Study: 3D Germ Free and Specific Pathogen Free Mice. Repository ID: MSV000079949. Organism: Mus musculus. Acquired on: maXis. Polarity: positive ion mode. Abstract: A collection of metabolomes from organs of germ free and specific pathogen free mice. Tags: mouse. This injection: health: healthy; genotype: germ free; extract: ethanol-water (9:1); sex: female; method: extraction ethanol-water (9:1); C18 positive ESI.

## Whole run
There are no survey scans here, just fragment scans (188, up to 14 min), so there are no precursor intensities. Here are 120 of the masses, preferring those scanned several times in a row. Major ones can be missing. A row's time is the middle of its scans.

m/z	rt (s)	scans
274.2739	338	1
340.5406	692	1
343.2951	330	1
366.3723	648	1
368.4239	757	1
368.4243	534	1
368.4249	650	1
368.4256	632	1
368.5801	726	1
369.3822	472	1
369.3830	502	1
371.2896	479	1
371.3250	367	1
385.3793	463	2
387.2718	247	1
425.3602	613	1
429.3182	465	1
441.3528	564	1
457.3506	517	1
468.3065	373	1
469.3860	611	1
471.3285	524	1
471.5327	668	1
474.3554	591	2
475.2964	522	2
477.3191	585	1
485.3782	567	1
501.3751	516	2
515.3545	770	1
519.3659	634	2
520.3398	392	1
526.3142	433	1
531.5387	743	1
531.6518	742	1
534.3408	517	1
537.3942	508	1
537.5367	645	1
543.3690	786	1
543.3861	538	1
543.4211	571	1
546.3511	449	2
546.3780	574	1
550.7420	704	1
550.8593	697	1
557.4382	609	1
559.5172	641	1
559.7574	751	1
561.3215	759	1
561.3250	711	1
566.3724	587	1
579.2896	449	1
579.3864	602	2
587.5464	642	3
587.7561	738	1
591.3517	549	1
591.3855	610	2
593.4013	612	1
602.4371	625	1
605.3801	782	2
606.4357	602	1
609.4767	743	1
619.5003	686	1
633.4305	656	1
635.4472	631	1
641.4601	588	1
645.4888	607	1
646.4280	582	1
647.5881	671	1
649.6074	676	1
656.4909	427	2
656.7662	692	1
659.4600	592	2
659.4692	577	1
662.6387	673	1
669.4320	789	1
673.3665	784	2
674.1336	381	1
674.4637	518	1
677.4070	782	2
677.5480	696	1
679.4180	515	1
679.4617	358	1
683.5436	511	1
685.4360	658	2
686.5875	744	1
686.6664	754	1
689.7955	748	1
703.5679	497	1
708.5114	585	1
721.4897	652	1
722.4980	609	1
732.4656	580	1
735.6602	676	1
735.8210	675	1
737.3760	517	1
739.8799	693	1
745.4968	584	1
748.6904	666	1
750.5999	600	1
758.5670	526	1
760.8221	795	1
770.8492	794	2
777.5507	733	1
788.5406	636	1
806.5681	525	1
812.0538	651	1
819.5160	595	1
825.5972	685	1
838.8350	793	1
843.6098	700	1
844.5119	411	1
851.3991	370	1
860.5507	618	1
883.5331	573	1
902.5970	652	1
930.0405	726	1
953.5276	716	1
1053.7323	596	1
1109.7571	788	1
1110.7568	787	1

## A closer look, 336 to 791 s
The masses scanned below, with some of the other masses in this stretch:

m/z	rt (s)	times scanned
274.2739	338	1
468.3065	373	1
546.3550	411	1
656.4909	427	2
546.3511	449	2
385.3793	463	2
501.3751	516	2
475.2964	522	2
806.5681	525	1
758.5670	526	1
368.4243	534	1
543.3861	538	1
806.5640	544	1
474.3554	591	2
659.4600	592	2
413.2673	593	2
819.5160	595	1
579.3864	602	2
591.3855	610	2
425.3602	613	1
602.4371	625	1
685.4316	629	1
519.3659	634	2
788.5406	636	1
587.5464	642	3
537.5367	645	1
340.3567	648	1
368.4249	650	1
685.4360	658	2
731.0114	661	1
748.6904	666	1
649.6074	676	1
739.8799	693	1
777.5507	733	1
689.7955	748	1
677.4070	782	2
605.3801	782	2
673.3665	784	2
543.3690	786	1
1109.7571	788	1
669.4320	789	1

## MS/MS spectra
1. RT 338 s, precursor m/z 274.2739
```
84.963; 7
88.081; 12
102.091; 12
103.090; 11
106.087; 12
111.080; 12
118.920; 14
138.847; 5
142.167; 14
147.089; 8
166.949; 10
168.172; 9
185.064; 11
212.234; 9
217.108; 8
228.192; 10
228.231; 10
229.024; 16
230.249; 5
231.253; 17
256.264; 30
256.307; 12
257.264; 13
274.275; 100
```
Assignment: Ion formula C16H36NO2+; adduct and structure open.

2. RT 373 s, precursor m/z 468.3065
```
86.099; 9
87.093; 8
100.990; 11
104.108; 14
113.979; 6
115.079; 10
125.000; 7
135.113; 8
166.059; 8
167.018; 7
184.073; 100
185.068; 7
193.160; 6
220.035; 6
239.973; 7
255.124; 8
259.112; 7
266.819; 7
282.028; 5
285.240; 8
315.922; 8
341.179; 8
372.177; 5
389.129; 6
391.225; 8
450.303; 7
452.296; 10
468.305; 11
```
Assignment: lysophosphatidylcholine; LPC 14:0; C22H46NO7P; [M+H]+.
Peak assignments: 104.108 C5H14NO+; 125.000 C2H6O4P+; 184.073 C5H15NO4P+; 193.160 C13H21O+; 391.225 C19H36O6P+; 468.305 C22H47NO7P+ precursor

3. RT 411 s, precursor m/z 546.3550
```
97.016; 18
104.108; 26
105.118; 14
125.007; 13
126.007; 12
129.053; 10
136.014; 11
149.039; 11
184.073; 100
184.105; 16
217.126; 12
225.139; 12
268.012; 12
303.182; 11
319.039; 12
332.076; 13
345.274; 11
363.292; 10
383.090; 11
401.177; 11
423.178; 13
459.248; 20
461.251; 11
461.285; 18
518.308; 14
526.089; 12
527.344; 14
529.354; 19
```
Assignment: LPC 20:3, C28H52NO7P, [M+H]+; lysophosphatidylcholine by its class-specific fragments. Double-bond position and branching are not determined.
Peak assignments: 97.016 C4H3NO2+•; 184.073 C5H15NO4P+; 459.248 C23H40O7P+ loss of C5H13N; 461.251 C22H40NO7P+•; 529.354 C28H52NO6P+•

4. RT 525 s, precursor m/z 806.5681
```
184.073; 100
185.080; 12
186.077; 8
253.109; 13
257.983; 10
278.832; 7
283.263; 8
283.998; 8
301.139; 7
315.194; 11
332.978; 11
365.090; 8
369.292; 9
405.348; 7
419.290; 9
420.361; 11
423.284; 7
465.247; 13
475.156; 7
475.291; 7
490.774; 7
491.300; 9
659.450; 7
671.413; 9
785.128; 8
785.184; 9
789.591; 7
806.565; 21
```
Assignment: [M+H]+ of PC 38:6, C46H80NO8P (rule-based lipid annotation). Only the total of carbons and double bonds is known.
Peak assignments: 184.073 C5H15NO4P+; 185.080 C9H13O4+; 283.263 C18H35O2+; 301.139 C11H26O7P+; 405.348 C23H50O3P+; 419.290 C22H44O5P+; 806.565 C46H81NO8P+ precursor

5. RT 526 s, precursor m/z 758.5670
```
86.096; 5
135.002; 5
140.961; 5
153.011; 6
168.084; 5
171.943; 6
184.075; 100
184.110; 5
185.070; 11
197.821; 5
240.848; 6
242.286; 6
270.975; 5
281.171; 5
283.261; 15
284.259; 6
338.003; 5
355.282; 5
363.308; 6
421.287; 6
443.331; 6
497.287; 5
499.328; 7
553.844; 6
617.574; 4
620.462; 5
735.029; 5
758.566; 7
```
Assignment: Lipid: PC 34:2 (C42H80NO8P, [M+H]+).
Peak assignments: 86.096 C5H12N+; 184.110 C6H19NO3P+; 242.286 C16H36N+; 284.259 C17H34NO2+; 355.282 C21H39O4+; 620.462 C33H67NO7P+; 758.566 C42H81NO8P+ precursor

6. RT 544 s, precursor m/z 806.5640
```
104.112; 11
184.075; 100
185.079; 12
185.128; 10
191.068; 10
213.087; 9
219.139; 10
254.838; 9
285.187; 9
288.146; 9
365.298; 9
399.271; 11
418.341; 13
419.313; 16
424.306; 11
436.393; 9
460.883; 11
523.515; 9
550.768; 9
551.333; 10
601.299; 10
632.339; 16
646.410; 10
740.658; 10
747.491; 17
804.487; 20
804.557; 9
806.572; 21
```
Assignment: Ion formula probably C46H81NO8P+. A better scan would help confirm this.

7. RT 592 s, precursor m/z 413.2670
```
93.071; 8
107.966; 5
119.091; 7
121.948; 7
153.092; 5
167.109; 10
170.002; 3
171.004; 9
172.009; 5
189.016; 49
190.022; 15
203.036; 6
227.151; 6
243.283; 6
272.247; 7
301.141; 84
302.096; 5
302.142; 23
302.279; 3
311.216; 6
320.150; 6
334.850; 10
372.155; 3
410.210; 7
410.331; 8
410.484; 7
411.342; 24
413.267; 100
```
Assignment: [M+Na]+ of C24H38O4; a weak lead is Dioctyl Phthalate, CCCCCCCCOC(=O)c1ccccc1C(=O)OCCCCCCCC or something close to it. Class: Benzene and substituted derivatives.
Peak assignments: 189.016 C8H6NaO4+; 301.141 C16H22NaO4+; 413.267 C24H38NaO4+ precursor

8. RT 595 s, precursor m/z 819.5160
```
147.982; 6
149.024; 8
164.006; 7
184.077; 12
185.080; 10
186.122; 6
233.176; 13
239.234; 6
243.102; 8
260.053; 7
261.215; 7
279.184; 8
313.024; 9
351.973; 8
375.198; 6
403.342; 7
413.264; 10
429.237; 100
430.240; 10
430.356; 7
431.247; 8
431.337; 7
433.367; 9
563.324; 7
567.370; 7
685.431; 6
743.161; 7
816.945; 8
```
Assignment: Comes out with scan 7, and the two masses fit one molecule, C24H38O4, as [M+Na]+ there and [2M+K]+ here. Going by this scan only: Ion formula probably C44H77NaO10P+. Another ion of the same compound would help confirm this.
Peak assignments: 149.024 C8H5O3+; 185.080 C7H14NaO4+; 233.176 C12H25O4+; 243.102 C15H15O3+; 403.342 C23H47O5+; 429.237 C20H39NaO6P+; 431.337 C24H47O6+

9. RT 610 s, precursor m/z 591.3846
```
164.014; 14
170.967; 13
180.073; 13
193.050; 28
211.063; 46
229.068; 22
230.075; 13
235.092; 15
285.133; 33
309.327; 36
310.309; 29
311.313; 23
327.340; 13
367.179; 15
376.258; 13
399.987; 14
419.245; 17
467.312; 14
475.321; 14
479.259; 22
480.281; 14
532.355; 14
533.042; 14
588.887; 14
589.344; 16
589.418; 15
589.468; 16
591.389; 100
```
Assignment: Ion formula probably C34H55O8+. A better scan would help confirm this. Much of the strong signal is not assigned to this ion.

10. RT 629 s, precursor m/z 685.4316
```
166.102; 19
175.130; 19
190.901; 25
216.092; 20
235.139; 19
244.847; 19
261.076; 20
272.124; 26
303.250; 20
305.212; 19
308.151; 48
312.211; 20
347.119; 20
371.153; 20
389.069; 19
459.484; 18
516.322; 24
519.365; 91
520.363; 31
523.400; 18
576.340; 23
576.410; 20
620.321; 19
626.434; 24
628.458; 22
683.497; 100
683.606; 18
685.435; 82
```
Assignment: Ion formula probably C42H63NaO4P+. Another ion of the same compound would help confirm this.

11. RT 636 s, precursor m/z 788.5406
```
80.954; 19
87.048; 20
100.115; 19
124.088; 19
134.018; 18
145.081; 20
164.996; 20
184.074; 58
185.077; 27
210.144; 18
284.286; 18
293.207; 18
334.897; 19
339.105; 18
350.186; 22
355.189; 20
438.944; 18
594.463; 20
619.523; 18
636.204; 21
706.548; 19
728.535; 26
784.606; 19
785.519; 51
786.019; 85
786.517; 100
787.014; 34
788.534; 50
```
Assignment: Ion formula probably C42H79NO10P+.

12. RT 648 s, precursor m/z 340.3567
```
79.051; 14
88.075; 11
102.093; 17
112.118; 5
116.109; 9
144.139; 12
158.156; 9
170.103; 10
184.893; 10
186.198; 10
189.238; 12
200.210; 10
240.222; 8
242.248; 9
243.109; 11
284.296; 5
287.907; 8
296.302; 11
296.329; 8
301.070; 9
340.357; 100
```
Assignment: Ion formula probably C22H46NO+.

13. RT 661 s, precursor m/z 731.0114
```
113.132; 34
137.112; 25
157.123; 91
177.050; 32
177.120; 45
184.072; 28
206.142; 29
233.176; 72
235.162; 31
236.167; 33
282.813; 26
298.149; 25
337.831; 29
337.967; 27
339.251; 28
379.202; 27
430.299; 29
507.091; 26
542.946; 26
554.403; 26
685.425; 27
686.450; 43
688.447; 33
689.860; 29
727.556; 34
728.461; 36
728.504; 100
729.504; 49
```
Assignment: Fragments with one fitting formula: 157.123 C9H17O2+, 113.132 C8H17+.

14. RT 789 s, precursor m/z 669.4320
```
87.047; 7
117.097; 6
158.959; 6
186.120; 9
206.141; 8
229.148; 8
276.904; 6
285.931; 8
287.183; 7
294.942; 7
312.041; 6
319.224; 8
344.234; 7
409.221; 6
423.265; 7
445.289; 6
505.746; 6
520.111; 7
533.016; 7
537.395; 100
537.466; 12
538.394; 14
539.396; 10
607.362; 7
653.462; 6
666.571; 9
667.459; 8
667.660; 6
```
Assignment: Ion formula probably C38H62NaO8+.
Peak assignments: 287.183 C13H28NaO5+; 319.224 C18H32NaO3+; 537.395 C35H53O4+; 539.396 C31H55O7+

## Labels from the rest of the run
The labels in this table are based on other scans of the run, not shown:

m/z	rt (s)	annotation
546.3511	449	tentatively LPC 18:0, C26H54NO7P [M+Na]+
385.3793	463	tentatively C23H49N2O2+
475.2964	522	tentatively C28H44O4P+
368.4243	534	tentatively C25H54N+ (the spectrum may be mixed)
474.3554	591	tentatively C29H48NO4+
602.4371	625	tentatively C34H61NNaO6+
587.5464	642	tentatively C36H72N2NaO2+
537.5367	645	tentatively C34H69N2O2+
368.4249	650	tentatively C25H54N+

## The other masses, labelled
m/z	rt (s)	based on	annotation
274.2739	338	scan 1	probably C16H36NO2+
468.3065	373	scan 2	LPC 14:0, C22H46NO7P [M+H]+
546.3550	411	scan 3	LPC 20:3, C28H52NO7P [M+H]+
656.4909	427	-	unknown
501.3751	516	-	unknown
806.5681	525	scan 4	PC 38:6, C46H80NO8P [M+H]+
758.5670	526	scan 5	PC 34:2, C42H80NO8P [M+H]+
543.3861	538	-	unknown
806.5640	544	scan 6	tentatively C46H81NO8P+
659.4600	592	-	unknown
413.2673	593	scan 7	tentatively Dioctyl Phthalate or an isomer, C24H38O4 [M+Na]+, usually a lab contaminant
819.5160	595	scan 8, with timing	tentatively C44H77NaO10P+, though it may just be [2M+K]+ of the molecule that gives 413.2673 (tentatively Dioctyl Phthalate or an isomer), usually a lab contaminant
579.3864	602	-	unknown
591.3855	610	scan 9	tentatively C34H55O8+ (the spectrum may be mixed)
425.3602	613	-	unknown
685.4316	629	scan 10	tentatively C42H63NaO4P+
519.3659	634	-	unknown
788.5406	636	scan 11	tentatively C42H79NO10P+
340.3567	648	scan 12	tentatively C22H46NO+
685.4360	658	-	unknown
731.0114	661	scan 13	unknown
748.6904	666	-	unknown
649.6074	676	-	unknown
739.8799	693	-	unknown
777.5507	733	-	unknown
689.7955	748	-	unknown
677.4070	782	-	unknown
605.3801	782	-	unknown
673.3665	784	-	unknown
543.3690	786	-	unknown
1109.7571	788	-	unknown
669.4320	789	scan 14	tentatively C38H62NaO8+